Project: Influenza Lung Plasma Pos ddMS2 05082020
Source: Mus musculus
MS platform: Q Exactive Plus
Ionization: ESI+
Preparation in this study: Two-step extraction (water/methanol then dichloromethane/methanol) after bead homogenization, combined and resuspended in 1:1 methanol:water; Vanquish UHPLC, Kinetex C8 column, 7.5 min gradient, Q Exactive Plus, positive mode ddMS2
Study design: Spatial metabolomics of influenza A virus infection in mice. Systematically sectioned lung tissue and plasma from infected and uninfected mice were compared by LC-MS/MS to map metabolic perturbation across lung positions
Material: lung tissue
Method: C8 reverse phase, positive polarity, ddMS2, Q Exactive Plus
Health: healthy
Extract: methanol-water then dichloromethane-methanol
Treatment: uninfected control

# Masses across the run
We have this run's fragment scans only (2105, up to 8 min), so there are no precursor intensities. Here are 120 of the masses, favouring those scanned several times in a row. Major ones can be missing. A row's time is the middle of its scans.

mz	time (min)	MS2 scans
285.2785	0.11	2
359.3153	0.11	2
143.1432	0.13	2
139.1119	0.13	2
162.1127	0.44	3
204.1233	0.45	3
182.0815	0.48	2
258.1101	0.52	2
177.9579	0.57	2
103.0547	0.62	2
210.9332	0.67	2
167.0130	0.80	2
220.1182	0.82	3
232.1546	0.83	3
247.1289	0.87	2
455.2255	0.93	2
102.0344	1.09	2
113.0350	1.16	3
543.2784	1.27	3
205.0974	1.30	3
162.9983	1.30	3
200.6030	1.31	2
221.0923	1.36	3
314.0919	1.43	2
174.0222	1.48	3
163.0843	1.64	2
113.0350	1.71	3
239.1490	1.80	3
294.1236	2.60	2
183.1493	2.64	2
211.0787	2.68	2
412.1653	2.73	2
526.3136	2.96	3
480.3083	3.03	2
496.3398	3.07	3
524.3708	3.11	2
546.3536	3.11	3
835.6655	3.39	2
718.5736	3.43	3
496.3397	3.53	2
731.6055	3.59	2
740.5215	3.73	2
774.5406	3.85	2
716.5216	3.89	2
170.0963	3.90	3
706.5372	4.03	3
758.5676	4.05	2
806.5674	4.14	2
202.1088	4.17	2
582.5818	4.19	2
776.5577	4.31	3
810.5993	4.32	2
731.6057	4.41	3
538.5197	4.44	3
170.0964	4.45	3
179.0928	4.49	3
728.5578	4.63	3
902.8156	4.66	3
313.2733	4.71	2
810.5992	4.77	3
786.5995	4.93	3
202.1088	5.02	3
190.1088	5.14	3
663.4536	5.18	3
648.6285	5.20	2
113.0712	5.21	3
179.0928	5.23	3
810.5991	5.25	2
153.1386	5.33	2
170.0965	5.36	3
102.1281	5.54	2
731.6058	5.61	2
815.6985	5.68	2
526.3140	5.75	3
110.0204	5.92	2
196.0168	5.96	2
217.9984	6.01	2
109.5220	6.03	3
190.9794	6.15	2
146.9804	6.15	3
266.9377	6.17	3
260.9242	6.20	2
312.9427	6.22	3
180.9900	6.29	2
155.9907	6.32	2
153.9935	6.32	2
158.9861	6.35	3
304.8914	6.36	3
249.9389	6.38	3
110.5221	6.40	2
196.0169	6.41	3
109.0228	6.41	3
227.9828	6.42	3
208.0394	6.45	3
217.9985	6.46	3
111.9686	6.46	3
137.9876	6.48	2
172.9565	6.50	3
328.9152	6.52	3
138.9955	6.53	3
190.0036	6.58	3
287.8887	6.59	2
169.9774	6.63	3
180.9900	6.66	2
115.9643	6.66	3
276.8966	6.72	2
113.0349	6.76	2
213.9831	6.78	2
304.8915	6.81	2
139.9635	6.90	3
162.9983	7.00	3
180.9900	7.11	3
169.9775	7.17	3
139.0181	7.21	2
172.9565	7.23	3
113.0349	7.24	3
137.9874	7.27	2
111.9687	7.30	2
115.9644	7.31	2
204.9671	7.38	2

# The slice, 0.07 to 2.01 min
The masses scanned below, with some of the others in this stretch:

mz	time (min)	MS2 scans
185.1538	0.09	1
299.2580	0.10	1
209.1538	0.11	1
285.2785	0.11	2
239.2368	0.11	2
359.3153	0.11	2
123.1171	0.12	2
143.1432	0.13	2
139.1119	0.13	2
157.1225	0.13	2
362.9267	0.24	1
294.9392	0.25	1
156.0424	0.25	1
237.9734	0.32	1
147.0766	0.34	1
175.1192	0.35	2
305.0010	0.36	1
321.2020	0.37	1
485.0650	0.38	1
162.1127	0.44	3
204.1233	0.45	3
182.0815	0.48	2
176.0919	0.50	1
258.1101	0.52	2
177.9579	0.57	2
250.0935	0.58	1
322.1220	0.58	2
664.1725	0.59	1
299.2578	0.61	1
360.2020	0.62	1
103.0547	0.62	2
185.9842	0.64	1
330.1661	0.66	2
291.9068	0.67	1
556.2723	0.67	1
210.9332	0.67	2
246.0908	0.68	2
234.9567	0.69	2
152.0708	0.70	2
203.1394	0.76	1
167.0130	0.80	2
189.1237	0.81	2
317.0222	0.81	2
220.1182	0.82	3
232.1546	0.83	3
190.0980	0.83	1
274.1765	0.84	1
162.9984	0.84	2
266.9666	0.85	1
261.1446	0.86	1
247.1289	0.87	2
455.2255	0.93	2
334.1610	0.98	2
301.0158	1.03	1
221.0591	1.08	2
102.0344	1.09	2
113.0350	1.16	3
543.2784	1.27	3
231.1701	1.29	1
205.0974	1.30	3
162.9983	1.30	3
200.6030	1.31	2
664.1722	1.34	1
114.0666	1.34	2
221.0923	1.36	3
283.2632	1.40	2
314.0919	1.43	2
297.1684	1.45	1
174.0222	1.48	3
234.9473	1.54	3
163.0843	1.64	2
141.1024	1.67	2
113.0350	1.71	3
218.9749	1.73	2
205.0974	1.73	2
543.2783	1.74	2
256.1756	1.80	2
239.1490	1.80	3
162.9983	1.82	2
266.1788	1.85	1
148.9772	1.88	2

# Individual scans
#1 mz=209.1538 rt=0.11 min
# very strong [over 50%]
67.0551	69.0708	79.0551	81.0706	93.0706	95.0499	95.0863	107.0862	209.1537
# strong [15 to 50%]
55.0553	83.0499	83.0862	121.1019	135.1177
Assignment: Small ions: 135.1177 C10H15+, 121.1019 C9H13+, 107.0862 C8H11+, 95.0863 C7H11+, 95.0499 C6H7O+, 93.0706 C7H9+, 83.0862 C6H11+, 83.0499 C5H7O+, 81.0706 C6H9+, 79.0551 C6H7+, 69.0708 C5H9+, 67.0551 C5H7+, 55.0553 C4H7+.

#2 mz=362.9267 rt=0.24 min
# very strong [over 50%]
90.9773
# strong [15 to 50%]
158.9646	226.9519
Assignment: Reads as salt cluster ion.

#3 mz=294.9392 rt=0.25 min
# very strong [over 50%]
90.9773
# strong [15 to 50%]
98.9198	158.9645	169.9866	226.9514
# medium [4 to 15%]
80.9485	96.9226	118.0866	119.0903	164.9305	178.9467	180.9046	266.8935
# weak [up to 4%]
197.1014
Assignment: Reads as salt cluster ion.

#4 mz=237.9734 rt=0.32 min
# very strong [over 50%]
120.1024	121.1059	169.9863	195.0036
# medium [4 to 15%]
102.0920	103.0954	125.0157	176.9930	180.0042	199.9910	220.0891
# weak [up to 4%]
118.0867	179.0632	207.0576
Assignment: No annotation.

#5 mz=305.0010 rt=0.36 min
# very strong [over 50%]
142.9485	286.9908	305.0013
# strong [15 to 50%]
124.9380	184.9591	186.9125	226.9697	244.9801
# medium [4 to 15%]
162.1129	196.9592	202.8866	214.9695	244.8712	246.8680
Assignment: Reads as inorganic or metal-containing ion.

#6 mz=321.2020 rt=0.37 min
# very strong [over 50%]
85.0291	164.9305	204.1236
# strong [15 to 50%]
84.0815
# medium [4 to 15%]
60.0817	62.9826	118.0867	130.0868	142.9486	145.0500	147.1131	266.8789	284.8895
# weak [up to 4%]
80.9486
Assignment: Small ions: 147.1131 C6H15N2O2+, 118.0867 C5H12NO2+, 85.0291 C4H5O2+, 84.0815 C5H10N+, 60.0817 C3H10N+.

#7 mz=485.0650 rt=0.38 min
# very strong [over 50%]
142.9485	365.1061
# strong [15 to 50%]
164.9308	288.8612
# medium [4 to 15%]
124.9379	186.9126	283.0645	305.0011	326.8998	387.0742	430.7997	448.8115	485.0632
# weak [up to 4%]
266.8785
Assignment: Tentative formulas, best first: C17H22N2NaO9S2+, score 0.11.

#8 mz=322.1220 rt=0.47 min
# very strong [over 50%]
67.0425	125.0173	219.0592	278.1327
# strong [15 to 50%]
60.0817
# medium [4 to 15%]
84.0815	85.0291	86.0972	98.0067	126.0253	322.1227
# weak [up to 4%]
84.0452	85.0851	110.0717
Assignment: Tentative formulas, best first: C15H20N3O3S+, score 0.80. The first would be C15H19N3O3S as [M+H]+. Assuming C15H20N3O3S+: fragment formulas: 278.1327 C14H20N3OS+, 219.0592 C11H11N2OS+, 125.0173 C5H5N2S+, 98.0067 C4H4NS+, 86.0972 C5H12N+, 85.0291 C4H5O2+, 84.0815 C5H10N+, 60.0817 C3H10N+.

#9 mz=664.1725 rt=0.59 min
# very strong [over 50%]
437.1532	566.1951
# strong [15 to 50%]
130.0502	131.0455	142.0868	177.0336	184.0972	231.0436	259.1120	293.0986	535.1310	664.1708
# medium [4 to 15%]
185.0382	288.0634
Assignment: Small ions: 130.0502 C5H8NO3+.

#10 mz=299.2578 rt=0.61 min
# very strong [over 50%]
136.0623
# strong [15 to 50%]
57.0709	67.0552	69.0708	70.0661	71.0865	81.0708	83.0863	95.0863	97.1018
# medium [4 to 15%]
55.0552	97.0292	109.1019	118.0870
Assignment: Small ions: 109.1019 C8H13+, 97.1018 C7H13+, 97.0292 C5H5O2+, 95.0863 C7H11+, 83.0863 C6H11+, 81.0708 C6H9+, 71.0865 C5H11+, 70.0661 C4H8N+, 69.0708 C5H9+, 67.0552 C5H7+, 57.0709 C4H9+, 55.0552 C4H7+.

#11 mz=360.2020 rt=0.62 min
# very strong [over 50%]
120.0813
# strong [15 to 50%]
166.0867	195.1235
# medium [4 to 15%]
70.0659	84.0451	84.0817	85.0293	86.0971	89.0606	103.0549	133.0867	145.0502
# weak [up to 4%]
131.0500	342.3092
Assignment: Tentative formulas, best first: C17H30NO7+, score 0.82. Assuming C17H30NO7+: assigned product ions: 195.1235 C8H19O5+, 166.0867 C9H12NO2+, 145.0502 C6H9O4+, 133.0867 C6H13O3+, 103.0549 C8H7+, 89.0606 C4H9O2+, 85.0293 C4H5O2+.

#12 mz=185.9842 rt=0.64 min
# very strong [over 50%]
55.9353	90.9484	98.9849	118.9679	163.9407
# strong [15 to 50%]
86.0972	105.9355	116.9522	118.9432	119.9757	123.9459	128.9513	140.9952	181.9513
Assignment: Reads as inorganic or metal-containing ion.

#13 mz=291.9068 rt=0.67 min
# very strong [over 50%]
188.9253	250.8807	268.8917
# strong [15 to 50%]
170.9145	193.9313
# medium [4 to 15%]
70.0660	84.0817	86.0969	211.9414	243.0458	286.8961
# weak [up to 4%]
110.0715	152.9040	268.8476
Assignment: Reads as inorganic or metal-containing ion.

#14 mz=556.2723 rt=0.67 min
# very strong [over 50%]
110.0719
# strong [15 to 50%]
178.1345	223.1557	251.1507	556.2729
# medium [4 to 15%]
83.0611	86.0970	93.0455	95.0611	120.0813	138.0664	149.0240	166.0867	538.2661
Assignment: Ion C23H38N7O9+, likely [M+H]+ of C23H37N7O9; structure open. This scan alone may not settle the call.
Peaks:
  m/z 83.0611 C4H7N2+
  m/z 86.0970 C5H12N+
  m/z 93.0455 C5H5N2+
  m/z 95.0611 C5H7N2+
  m/z 110.0719 C5H8N3+
  m/z 120.0813 C8H10N+
  m/z 138.0664 C6H8N3O+
  m/z 149.0240 C8H5O3+
  m/z 166.0867 C9H12NO2+
  m/z 178.1345 C10H16N3+
  m/z 538.2661 C23H36N7O8+ (H2O lost)
  m/z 556.2729 C23H38N7O9+ precursor

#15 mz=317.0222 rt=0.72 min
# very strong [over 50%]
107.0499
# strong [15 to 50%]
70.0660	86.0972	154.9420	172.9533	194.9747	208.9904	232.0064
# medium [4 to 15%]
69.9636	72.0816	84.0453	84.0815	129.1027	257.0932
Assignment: Likely iron adduct ion: FeC13H13N2O4+.

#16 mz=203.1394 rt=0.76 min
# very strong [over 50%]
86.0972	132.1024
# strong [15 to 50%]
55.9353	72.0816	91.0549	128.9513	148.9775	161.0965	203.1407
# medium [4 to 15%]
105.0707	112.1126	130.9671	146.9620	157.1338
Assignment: Ion C9H19N2O3+, likely [M+H]+ of C9H18N2O3; structure open.
Structure candidates for C9H18N2O3 [M+H]+, most likely first:
  0.37 Ala-Leu, CC(C)CC(NC(=O)C(C)N)C(=O)O
  0.13 Ala-Ile, CCC(C)C(NC(=O)C(C)N)C(=O)O
  0.06 2-(ethylcarbamoylamino)-3-methylpentanoic acid, CCNC(=O)NC(C(=O)O)C(C)CC
  0.04 2-(3-aminopropanoylamino)-3-methylpentanoic acid, CCC(C)C(NC(=O)CCN)C(=O)O
  0.40 something else
Peaks:
  m/z 72.0816 C4H10N+
  m/z 86.0972 C5H12N+
  m/z 91.0549 C7H7+
  m/z 105.0707 C8H9+
  m/z 112.1126 C7H14N+ (C2H5NO3 lost)
  m/z 132.1024 C6H14NO2+ (C3H5NO lost)
  m/z 157.1338 C8H17N2O+ (CH2O2 lost)
  m/z 203.1407 C9H19N2O3+ precursor

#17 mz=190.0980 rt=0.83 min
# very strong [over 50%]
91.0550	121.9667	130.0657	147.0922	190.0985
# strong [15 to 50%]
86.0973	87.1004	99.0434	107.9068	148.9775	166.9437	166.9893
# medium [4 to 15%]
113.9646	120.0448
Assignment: Neutral losses: HNCO to 147.0922. Tentative formulas, best first: C10H12N3O+, score 0.69. The first would be C10H11N3O as [M+H]+. Assuming C10H12N3O+: fragments: 147.0922 C9H11N2+, 130.0657 C9H8N+, 120.0448 C7H6NO+, 91.0550 C7H7+.

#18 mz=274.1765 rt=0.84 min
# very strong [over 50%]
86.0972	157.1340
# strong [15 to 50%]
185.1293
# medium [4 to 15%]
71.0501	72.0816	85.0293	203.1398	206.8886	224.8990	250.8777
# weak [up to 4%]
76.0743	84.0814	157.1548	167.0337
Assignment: Ion C12H24N3O4+, likely [M+H]+ of C12H23N3O4; structure open. Likely class: Polypeptides.
Structure candidates for C12H23N3O4 [M+H]+, most likely first:
  0.13 Ile-Ala-Ala, CCC(C)C(N)C(=O)NC(C)C(=O)NC(C)C(=O)O
  0.07 Leu-Ala-Ala, CC(C)CC(N)C(=O)NC(C)C(=O)NC(C)C(=O)O
  0.05 Ala-Ile-Ala, CCC(C)C(NC(=O)C(C)N)C(=O)NC(C)C(=O)O
  0.03 Ala-Leu-Ala, CC(C)CC(NC(=O)C(C)N)C(=O)NC(C)C(=O)O
  0.72 something else
Peaks:
  m/z 71.0501 C4H7O+
  m/z 72.0816 C4H10N+
  m/z 85.0293 C4H5O2+
  m/z 86.0972 C5H12N+
  m/z 157.1340 C8H17N2O+
  m/z 185.1293 C9H17N2O2+ (C3H7NO2 lost)
  m/z 203.1398 C9H19N2O3+ (C3H5NO lost)

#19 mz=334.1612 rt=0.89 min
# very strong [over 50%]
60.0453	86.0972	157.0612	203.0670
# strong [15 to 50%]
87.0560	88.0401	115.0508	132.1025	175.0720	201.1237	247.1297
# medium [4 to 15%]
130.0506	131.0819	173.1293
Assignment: Tentatively Ser-Asp-Leu, CC(C)CC(NC(=O)C(CC(=O)O)NC(=O)C(N)CO)C(=O)O or a related isomer (C13H23N3O7, [M+H]+).
Structure candidates for C13H23N3O7 [M+H]+, most likely first:
  0.23 Ser-Asp-Leu, CC(C)CC(NC(=O)C(CC(=O)O)NC(=O)C(N)CO)C(=O)O
  0.08 Ser-Asp-Ile, CCC(C)C(NC(=O)C(CC(=O)O)NC(=O)C(N)CO)C(=O)O
  0.69 something else
Peaks:
  m/z 60.0453 C2H6NO+
  m/z 86.0972 C5H12N+
  m/z 87.0560 C3H7N2O+
  m/z 88.0401 C3H6NO2+
  m/z 115.0508 C4H7N2O2+
  m/z 130.0506 C5H8NO3+
  m/z 131.0819 C5H11N2O2+
  m/z 132.1025 C6H14NO2+
  m/z 157.0612 C6H9N2O3+
  m/z 173.1293 C8H17N2O2+
  m/z 175.0720 C6H11N2O4+
  m/z 201.1237 C9H17N2O3+
  m/z 203.0670 C7H11N2O5+
  m/z 247.1297 C10H19N2O5+ (C3H5NO2 lost)

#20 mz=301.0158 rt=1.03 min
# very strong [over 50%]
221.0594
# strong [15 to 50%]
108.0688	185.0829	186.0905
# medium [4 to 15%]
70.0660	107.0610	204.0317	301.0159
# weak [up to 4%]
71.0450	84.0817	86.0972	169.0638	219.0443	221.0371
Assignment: Neutral losses: SO3 to 221.0594. Small ions: 70.0660 C4H8N+. Tentative formulas, best first: C10H10ClN4O3S+, score 0.38.

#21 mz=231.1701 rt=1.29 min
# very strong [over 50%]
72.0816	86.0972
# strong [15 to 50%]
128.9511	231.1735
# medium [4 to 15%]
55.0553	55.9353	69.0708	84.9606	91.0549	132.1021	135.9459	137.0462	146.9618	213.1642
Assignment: Tentatively ValylIsoleucine, CCC(C)C(NC(=O)C(N)C(C)C)C(=O)O or a related isomer (C11H22N2O3, [M+H]+).
Structure candidates for C11H22N2O3 [M+H]+, most likely first:
  0.10 ValylIsoleucine, CCC(C)C(NC(=O)C(N)C(C)C)C(=O)O
  0.08 Valylleucine, CC(C)CC(NC(=O)C(N)C(C)C)C(=O)O
  0.82 something else
Peaks:
  m/z 55.0553 C4H7+
  m/z 69.0708 C5H9+
  m/z 72.0816 C4H10N+
  m/z 86.0972 C5H12N+
  m/z 91.0549 C7H7+
  m/z 132.1021 C6H14NO2+ (C5H9NO lost)
  m/z 231.1735 C11H23N2O3+ precursor

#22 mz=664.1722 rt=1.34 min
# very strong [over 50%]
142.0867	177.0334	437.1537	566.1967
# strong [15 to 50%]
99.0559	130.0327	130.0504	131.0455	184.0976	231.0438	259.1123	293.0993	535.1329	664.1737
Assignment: Neutral losses: C5H7NO3 to 535.1329. Small ions: 130.0504 C5H8NO3+, 99.0559 C4H7N2O+.

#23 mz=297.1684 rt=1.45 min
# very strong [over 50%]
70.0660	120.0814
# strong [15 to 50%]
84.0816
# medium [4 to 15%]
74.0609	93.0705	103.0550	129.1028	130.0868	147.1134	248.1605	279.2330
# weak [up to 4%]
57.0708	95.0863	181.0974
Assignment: Small ions: 147.1134 C6H15N2O2+, 120.0814 C8H10N+, 103.0550 C8H7+, 84.0816 C5H10N+, 74.0609 C3H8NO+, 70.0660 C4H8N+.

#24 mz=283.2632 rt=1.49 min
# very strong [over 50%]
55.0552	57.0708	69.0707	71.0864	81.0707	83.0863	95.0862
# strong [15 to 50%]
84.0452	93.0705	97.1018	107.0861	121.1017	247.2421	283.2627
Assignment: Ion C18H35O2+, likely [M+H]+ of C18H34O2; structure open.
Peaks:
  m/z 55.0552 C4H7+
  m/z 57.0708 C4H9+
  m/z 69.0707 C5H9+
  m/z 71.0864 C5H11+
  m/z 81.0707 C6H9+
  m/z 83.0863 C6H11+
  m/z 93.0705 C7H9+
  m/z 95.0862 C7H11+
  m/z 97.1018 C7H13+
  m/z 107.0861 C8H11+
  m/z 121.1017 C9H13+
  m/z 283.2627 C18H35O2+ precursor

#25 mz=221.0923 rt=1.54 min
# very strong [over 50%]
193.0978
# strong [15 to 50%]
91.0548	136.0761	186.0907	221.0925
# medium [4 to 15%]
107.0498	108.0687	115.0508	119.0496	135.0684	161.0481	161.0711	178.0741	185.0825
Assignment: Best ion formula, uncertain: C11H13N2O3+.
Structure candidates for C11H12N2O3 [M+H]+, most likely first:
  0.21 O=C1CNC(=O)C(Cc2ccc(O)cc2)N1
  0.79 something else
Peaks:
  m/z 91.0548 C7H7+
  m/z 107.0498 C7H7O+
  m/z 115.0508 C4H7N2O2+
  m/z 119.0496 C8H7O+
  m/z 135.0684 C8H9NO+•
  m/z 136.0761 C8H10NO+ (C3H3NO2 lost)
  m/z 161.0711 C9H9N2O+ (C2H4O2 lost)
  m/z 193.0978 C10H13N2O2+ (CO lost)
  m/z 221.0925 C11H13N2O3+ precursor

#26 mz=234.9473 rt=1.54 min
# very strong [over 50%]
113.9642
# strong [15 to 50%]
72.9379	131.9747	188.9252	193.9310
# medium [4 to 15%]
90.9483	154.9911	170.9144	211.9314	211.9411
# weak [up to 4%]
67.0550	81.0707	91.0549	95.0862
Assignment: Reads as inorganic or metal-containing ion.

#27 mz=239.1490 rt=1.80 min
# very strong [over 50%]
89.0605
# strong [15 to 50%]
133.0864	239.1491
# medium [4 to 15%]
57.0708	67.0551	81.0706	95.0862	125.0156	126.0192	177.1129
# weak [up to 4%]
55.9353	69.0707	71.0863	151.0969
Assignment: Likely pentaethylene glycol, OCCOCCOCCOCCOCCO (C10H22O6, [M+H]+). Likely class: Organooxygen compounds.
Structure candidates for C10H22O6 [M+H]+, most likely first:
  0.86 pentaethylene glycol, OCCOCCOCCOCCOCCO
  0.14 something else
Peaks:
  m/z 57.0708 C4H9+
  m/z 67.0551 C5H7+
  m/z 81.0706 C6H9+
  m/z 89.0605 C4H9O2+ from *CCOCCO
  m/z 95.0862 C7H11+
  m/z 133.0864 C6H13O3+ from *CCOCCOCCO
  m/z 177.1129 C8H17O4+ from *CCOCCOCCOCCO
  m/z 239.1491 C10H23O6+ precursor

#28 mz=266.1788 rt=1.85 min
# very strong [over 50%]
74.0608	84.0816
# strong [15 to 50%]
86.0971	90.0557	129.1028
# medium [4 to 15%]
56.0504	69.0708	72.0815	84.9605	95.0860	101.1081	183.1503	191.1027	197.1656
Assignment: Small ions: 90.0557 C3H8NO2+, 86.0971 C5H12N+, 74.0608 C3H8NO+, 72.0815 C4H10N+, 56.0504 C3H6N+.

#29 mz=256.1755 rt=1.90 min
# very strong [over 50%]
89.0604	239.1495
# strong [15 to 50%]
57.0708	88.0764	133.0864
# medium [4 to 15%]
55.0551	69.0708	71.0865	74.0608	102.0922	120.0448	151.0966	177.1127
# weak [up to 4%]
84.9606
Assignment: Elutes with scan 27, and together they fit one molecule, C10H22O6, as [M+H]+ there and [M+NH4]+ here. Likely pentaethylene glycol, OCCOCCOCCOCCOCCO (C10H22O6, [M+NH4]+).
Structure candidates for C10H22O6 [M+NH4]+, most likely first:
  0.87 pentaethylene glycol, OCCOCCOCCOCCOCCO
  0.13 something else
Peaks:
  m/z 55.0551 C4H7+
  m/z 57.0708 C4H9+
  m/z 69.0708 C5H9+
  m/z 71.0865 C5H11+
  m/z 89.0604 C4H9O2+ from *CCOCCO
  m/z 133.0864 C6H13O3+ from *CCOCCOCCO
  m/z 151.0966 C6H15O4+ from *OCCOCCOCCO
  m/z 177.1127 C8H17O4+ from *CCOCCOCCOCCO
  m/z 239.1495 C10H23O6+ (NH3 lost)

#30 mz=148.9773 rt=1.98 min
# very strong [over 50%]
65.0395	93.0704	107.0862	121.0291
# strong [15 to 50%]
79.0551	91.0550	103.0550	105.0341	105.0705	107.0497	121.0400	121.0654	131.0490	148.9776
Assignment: Unknown.

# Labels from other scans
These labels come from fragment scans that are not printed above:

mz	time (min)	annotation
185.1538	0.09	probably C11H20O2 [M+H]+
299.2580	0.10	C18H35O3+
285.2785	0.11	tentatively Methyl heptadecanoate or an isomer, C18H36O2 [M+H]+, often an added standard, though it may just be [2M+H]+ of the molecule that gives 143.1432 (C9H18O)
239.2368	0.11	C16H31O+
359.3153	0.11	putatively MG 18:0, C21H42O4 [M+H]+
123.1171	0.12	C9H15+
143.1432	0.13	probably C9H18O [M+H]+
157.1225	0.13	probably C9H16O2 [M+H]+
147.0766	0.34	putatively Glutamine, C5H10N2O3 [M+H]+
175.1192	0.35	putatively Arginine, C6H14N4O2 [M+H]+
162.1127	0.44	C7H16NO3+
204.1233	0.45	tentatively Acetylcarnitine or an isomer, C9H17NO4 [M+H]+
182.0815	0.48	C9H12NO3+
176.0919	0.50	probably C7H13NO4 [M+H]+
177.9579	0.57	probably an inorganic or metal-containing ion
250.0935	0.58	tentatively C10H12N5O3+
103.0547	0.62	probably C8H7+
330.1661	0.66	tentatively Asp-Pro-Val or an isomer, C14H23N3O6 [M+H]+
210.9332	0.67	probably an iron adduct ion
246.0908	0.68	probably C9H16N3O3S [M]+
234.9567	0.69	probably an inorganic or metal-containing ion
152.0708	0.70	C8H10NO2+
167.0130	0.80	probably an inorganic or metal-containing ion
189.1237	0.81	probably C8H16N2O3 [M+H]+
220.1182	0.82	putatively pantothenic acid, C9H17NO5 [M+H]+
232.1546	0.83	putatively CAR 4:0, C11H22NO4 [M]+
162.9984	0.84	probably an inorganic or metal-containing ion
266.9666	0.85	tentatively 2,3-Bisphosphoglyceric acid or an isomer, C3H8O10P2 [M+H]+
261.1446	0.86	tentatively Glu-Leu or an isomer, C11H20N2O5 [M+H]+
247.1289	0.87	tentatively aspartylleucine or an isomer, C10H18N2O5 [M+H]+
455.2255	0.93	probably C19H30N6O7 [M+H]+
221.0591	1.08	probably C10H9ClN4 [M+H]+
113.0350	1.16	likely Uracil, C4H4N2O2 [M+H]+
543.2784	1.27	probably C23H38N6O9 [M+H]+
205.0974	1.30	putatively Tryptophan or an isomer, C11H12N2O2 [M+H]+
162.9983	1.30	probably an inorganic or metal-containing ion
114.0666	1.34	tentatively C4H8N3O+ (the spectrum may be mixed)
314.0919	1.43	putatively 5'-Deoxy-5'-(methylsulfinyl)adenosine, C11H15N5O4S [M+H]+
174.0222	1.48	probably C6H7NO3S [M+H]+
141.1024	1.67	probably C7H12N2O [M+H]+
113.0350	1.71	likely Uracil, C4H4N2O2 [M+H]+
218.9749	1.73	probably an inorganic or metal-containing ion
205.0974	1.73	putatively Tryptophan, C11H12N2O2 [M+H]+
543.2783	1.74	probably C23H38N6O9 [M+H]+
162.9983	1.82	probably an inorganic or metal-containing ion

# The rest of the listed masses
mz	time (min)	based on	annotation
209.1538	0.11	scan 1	no label
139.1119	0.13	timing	probably [M+H-H2O]+ of the molecule that gives 157.1225 (C9H16O2)
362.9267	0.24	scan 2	probably a salt cluster ion
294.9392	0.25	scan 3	probably a salt cluster ion
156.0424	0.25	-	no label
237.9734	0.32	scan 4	no label
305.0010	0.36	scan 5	probably an inorganic or metal-containing ion
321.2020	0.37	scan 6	no label
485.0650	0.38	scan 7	no label
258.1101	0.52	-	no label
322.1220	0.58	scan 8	no label
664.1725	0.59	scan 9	no label
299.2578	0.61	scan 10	no label
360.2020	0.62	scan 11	no label
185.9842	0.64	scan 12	probably an inorganic or metal-containing ion
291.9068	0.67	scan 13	probably an inorganic or metal-containing ion
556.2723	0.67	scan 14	probably C23H37N7O9 [M+H]+
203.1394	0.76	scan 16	probably C9H18N2O3 [M+H]+
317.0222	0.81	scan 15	probably an iron adduct ion
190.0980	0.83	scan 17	no label
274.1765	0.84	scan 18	probably C12H23N3O4 [M+H]+
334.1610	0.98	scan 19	tentatively Ser-Asp-Leu or an isomer, C13H23N3O7 [M+H]+
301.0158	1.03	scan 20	no label
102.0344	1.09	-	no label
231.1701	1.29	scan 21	tentatively ValylIsoleucine or an isomer, C11H22N2O3 [M+H]+
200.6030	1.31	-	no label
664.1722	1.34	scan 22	no label
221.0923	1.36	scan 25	tentatively C11H13N2O3+
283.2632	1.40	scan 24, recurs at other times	probably C18H34O2 [M+H]+ (perhaps background, or a peak's tail)
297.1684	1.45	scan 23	no label
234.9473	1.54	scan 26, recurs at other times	probably an inorganic or metal-containing ion (perhaps background, or a peak's tail)
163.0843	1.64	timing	probably [M+Na]+ of the molecule that gives 141.1024 (C7H12N2O)
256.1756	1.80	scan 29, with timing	probably [M+NH4]+ of the molecule that gives 239.1490 (likely pentaethylene glycol), usually a lab contaminant
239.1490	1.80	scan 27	likely pentaethylene glycol, C10H22O6 [M+H]+, usually a lab contaminant
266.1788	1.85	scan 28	no label
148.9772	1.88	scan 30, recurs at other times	no label (perhaps background, or a peak's tail)

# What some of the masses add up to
- At 0.13 min, 2 masses probably come from one molecule, C9H16O2: 157.1225 [M+H]+ and 139.1119 [M+H-H2O]+.
- At 1.67 min, 2 masses probably come from one molecule, C7H12N2O: 141.1024 [M+H]+ and 163.0843 [M+Na]+.
- At 1.80 min, 2 masses probably come from one molecule, likely pentaethylene glycol (C10H22O6), usually a lab contaminant: 239.1490 [M+H]+ and 256.1756 [M+NH4]+.